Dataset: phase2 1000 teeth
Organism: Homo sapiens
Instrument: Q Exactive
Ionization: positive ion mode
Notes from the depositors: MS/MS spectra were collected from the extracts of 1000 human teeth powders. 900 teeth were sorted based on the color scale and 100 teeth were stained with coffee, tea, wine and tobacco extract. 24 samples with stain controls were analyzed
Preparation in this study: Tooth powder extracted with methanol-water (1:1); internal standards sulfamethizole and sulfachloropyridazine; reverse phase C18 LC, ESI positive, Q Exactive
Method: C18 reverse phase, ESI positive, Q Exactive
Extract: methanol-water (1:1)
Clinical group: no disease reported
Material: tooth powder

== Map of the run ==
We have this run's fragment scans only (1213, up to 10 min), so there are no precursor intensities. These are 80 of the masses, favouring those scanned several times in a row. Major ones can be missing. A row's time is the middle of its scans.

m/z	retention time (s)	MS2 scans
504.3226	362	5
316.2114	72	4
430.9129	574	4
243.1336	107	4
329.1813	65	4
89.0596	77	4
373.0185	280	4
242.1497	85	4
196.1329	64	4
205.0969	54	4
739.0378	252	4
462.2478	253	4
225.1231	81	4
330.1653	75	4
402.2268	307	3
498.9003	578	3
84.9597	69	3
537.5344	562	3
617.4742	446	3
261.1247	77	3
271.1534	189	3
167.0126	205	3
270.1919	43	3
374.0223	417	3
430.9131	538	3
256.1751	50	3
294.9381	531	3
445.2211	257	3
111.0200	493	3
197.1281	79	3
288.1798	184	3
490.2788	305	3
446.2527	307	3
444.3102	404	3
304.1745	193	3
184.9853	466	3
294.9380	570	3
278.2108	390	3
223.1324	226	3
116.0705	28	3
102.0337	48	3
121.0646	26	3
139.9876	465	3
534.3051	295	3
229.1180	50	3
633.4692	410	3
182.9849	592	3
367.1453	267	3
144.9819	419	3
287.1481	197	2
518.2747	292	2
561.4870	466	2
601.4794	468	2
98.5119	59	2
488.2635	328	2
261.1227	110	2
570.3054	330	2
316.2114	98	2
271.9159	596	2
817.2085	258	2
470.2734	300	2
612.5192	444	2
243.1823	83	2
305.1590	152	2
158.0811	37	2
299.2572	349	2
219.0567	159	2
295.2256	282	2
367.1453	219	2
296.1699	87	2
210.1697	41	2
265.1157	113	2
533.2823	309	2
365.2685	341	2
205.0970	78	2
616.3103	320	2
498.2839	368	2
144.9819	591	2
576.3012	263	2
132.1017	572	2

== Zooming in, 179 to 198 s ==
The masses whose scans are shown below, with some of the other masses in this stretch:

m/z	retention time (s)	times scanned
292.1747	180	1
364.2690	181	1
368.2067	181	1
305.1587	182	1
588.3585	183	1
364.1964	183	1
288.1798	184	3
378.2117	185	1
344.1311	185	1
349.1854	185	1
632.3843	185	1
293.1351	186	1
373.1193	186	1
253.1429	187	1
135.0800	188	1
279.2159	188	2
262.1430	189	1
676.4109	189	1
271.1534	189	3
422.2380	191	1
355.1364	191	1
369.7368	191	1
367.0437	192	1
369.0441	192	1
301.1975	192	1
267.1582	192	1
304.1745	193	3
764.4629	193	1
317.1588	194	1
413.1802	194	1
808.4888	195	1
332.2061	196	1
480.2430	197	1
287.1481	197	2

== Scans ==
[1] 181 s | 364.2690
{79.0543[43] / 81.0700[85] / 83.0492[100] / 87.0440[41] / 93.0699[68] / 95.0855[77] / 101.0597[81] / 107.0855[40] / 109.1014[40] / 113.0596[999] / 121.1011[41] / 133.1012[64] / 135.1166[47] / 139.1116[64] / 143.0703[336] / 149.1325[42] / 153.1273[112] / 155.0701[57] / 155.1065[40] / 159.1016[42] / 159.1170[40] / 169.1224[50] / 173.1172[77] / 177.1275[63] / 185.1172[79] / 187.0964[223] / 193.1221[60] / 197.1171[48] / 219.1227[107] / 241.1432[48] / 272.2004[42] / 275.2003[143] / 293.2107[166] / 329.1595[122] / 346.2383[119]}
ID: Likely formula C18H34O6 ([M+NH4]+, ion C18H38NO6+).
Peak assignments:
- 79.0543 C6H7+
- 81.0700 C6H9+
- 83.0492 C5H7O+
- 87.0440 C4H7O2+
- 93.0699 C7H9+
- 95.0855 C7H11+
- 101.0597 C5H9O2+
- 107.0855 C8H11+
- 109.1014 C8H13+
- 113.0596 C6H9O2+
- 121.1011 C9H13+
- 133.1012 C10H13+
- 135.1166 C10H15+
- 139.1116 C9H15O+
- 143.0703 C7H11O3+
- 149.1325 C11H17+
- 153.1273 C10H17O+
- 155.0701 C8H11O3+
- 155.1065 C9H15O2+
- 159.1016 C8H15O3+
- 159.1170 C12H15+
- 169.1224 C10H17O2+
- 173.1172 C9H17O3+
- 177.1275 C12H17O+
- 185.1172 C10H17O3+
- 187.0964 C9H15O4+
- 193.1221 C12H17O2+
- 197.1171 C11H17O3+
- 219.1227 C10H19O5+
- 275.2003 C18H27O2+
- 293.2107 C18H29O3+

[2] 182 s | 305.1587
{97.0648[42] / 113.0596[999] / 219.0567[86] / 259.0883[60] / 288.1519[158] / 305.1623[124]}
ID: Best ion formula, uncertain: C14H25O7+.
Peak assignments:
- 97.0648 C6H9O+
- 113.0596 C6H9O2+
- 305.1623 C14H25O7+ (precursor)

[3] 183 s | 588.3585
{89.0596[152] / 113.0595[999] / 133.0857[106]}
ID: [M+NH4]+ of C26H50O13; best candidate, uncertain: C=C(C)C(=O)OCCOCCOCCOCCOCCOCCOCCOCCOCCOCCOCCO.
Peak assignments:
- 89.0596 C4H9O2+
- 113.0595 C6H9O2+
- 133.0857 C6H13O3+
Ranked candidates for C26H50O13 [M+NH4]+:
- C=C(C)C(=O)OCCOCCOCCOCCOCCOCCOCCOCCOCCOCCOCCO 69%
- something else 31%

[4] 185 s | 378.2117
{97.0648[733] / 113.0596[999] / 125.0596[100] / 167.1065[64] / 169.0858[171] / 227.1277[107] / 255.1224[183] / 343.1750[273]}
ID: Best ion formula, uncertain: C17H32NO8+. A better scan would help confirm this.
Peak assignments:
- 97.0648 C6H9O+
- 113.0596 C6H9O2+
- 125.0596 C7H9O2+
- 167.1065 C10H15O2+
- 169.0858 C9H13O3+
- 227.1277 C12H19O4+
- 343.1750 C17H27O7+

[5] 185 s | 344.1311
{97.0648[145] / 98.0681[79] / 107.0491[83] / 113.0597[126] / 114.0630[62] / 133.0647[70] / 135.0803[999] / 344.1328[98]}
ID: Best ion formula, uncertain: C13H23NNaO8+. Another ion of the same compound would help confirm this.
Peak assignments:
- 97.0648 C6H9O+
- 107.0491 C7H7O+
- 113.0597 C6H9O2+
- 133.0647 C9H9O+
- 135.0803 C9H11O+
- 344.1328 C13H23NNaO8+ (precursor)

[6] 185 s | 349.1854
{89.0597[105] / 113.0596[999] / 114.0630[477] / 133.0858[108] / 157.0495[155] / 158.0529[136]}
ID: Best ion formula, uncertain: C17H25N4O4+. A better scan would help confirm this.
Peak assignments:
- 113.0596 C6H9O2+
- 157.0495 C7H9O4+

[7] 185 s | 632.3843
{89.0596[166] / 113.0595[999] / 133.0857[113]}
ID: [M+NH4]+ of C28H54O14; best candidate, uncertain: C=C(C)C(=O)OCCOCCOCCOCCOCCOCCOCCOCCOCCOCCOCCOCCO.
Peak assignments:
- 89.0596 C4H9O2+
- 113.0595 C6H9O2+
- 133.0857 C6H13O3+
Ranked candidates for C28H54O14 [M+NH4]+:
- C=C(C)C(=O)OCCOCCOCCOCCOCCOCCOCCOCCOCCOCCOCCOCCO 62%
- something else 38%

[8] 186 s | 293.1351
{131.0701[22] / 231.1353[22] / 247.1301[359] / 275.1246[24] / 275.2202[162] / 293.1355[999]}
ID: Best ion formula, uncertain: C14H22NaO5+. Another ion of the same compound would help confirm this.
Peak assignments:
- 131.0701 C6H11O3+
- 231.1353 C13H20NaO2+
- 247.1301 C13H20NaO3+
- 275.1246 C14H20NaO4+
- 293.1355 C14H22NaO5+ (precursor)

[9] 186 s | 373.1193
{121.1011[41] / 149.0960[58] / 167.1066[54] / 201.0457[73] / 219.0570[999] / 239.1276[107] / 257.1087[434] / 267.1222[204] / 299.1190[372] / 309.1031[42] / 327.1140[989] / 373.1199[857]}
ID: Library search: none. Candidate ion formulas, none certain: C20H22O5P+ 0.86; C21H22ClO4+ 0.13. Assuming C20H22O5P+: assigned product ions: 327.1140 C19H20O3P+, 167.1066 C10H15O2+, 149.0960 C10H13O+, 121.1011 C9H13+. Precursor loses CH2O2 to 327.1140, C2H2O3 to 299.1190.

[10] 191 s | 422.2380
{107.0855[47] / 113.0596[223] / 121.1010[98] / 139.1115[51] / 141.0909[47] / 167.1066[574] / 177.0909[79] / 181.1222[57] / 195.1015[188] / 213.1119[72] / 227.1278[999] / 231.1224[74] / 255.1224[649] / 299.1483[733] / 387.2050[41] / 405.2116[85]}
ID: Likely formula C19H32O9 ([M+NH4]+, ion C19H36NO9+).
Peak assignments:
- 107.0855 C8H11+
- 113.0596 C6H9O2+
- 121.1010 C9H13+
- 139.1115 C9H15O+
- 141.0909 C8H13O2+
- 167.1066 C10H15O2+
- 177.0909 C11H13O2+
- 181.1222 C11H17O2+
- 195.1015 C11H15O3+
- 213.1119 C11H17O4+
- 227.1278 C12H19O4+
- 231.1224 C11H19O5+
- 405.2116 C19H33O9+

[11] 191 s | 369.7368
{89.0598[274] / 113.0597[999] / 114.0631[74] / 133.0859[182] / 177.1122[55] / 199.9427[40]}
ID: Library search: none. No confident formula. Small ions: 133.0859 C6H13O3+, 113.0597 C6H9O2+, 89.0598 C4H9O2+. Possible markers: 133.0859 (polyethylene glycol unit), 89.0598 (polyethylene glycol unit).

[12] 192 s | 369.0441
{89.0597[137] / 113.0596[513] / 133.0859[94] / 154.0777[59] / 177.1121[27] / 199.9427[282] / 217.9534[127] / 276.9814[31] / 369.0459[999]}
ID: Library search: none. No confident formula. Small ions: 133.0859 C6H13O3+, 113.0596 C6H9O2+, 89.0597 C4H9O2+. Possible markers: 133.0859 (polyethylene glycol unit), 89.0597 (polyethylene glycol unit).

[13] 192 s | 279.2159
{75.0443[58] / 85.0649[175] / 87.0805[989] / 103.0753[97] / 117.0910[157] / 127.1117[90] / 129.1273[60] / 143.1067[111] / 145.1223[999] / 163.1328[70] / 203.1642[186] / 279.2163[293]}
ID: Likely formula C14H30O5 ([M+H]+, ion C14H31O5+). Likely class: Organooxygen compounds.
Peak assignments:
- 75.0443 C3H7O2+
- 85.0649 C5H9O+
- 87.0805 C5H11O+
- 103.0753 C5H11O2+
- 117.0910 C6H13O2+
- 127.1117 C8H15O+
- 129.1273 C8H17O+
- 143.1067 C8H15O2+
- 145.1223 C8H17O2+
- 163.1328 C8H19O3+
- 203.1642 C11H23O3+
- 279.2163 C14H31O5+ (precursor)

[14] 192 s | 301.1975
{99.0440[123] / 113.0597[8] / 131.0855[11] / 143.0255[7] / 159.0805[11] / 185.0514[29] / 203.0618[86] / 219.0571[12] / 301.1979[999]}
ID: Appears at about the same time as scan 13, and together they fit one molecule, C14H30O5, as [M+H]+ there and [M+Na]+ here. The ion is then C14H30NaO5+.
Peak assignments:
- 99.0440 C5H7O2+
- 113.0597 C6H9O2+
- 131.0855 C10H11+
- 301.1979 C14H30NaO5+ (precursor)

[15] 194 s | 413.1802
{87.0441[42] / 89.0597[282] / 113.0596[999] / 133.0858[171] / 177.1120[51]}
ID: Ion C20H29O9+; neutral C20H28O9, RDBE 7; structure open.
Peak assignments:
- 87.0441 C4H7O2+
- 89.0597 C4H9O2+
- 113.0596 C6H9O2+
- 133.0858 C6H13O3+
- 177.1120 C8H17O4+

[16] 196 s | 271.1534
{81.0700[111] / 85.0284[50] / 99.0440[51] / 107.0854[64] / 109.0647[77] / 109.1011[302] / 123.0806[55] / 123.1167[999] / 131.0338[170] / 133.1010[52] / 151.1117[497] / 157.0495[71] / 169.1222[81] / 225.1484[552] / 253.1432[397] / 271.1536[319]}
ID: Ion formula C14H23O5+; adduct and structure open.
Peak assignments:
- 81.0700 C6H9+
- 85.0284 C4H5O2+
- 99.0440 C5H7O2+
- 107.0854 C8H11+
- 109.0647 C7H9O+
- 109.1011 C8H13+
- 123.0806 C8H11O+
- 123.1167 C9H15+
- 131.0338 C5H7O4+
- 133.1010 C10H13+
- 151.1117 C10H15O+
- 157.0495 C7H9O4+
- 169.1222 C10H17O2+
- 225.1484 C13H21O3+
- 253.1432 C14H21O4+
- 271.1536 C14H23O5+ (precursor)

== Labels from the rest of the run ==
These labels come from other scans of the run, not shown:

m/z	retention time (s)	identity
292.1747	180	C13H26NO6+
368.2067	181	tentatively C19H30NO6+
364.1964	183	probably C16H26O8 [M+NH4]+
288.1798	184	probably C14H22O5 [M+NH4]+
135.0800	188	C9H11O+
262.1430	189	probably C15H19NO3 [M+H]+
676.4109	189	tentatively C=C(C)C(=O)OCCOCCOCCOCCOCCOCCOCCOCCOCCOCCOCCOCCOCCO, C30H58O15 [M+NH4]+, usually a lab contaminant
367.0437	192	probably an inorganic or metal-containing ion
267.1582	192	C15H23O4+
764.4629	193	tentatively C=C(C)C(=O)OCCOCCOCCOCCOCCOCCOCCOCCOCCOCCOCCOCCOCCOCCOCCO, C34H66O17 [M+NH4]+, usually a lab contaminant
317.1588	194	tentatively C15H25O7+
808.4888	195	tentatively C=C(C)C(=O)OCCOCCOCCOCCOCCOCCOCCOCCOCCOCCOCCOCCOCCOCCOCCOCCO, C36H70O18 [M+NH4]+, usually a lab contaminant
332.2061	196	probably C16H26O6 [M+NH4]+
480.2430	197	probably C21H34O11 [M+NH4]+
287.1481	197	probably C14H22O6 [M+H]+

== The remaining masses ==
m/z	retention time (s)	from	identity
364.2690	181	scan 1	probably C18H34O6 [M+NH4]+
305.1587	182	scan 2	tentatively C14H25O7+
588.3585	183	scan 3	tentatively C=C(C)C(=O)OCCOCCOCCOCCOCCOCCOCCOCCOCCOCCOCCO, C26H50O13 [M+NH4]+, usually a lab contaminant
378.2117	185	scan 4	tentatively C17H32NO8+
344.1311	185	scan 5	tentatively C13H23NNaO8+
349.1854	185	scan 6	tentatively C17H25N4O4+
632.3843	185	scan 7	tentatively C=C(C)C(=O)OCCOCCOCCOCCOCCOCCOCCOCCOCCOCCOCCOCCO, C28H54O14 [M+NH4]+, usually a lab contaminant
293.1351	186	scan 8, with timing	probably [M+Na]+ of the molecule that gives 288.1798 (C14H22O5)
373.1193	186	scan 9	unknown
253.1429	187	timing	probably [M+H-H2O]+ of the molecule that gives 288.1798 (C14H22O5)
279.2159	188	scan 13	probably C14H30O5 [M+H]+
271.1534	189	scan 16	C14H23O5+
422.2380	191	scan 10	probably C19H32O9 [M+NH4]+
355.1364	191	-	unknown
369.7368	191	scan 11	unknown
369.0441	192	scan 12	unknown
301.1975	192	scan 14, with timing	probably [M+Na]+ of the molecule that gives 279.2159 (C14H30O5)
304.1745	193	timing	probably [M+NH4]+ of the molecule that gives 287.1481 (C14H22O6)
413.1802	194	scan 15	C20H29O9+

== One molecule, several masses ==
- At 184 s, 3 masses probably come from one molecule, C14H22O5: 288.1798 [M+NH4]+, 293.1351 [M+Na]+ and 253.1429 [M+H-H2O]+.
- At 188 s, 2 masses probably come from one molecule, C14H30O5: 279.2159 [M+H]+ and 301.1975 [M+Na]+.
- At 197 s, 2 masses probably come from one molecule, C14H22O6: 287.1481 [M+H]+ and 304.1745 [M+NH4]+.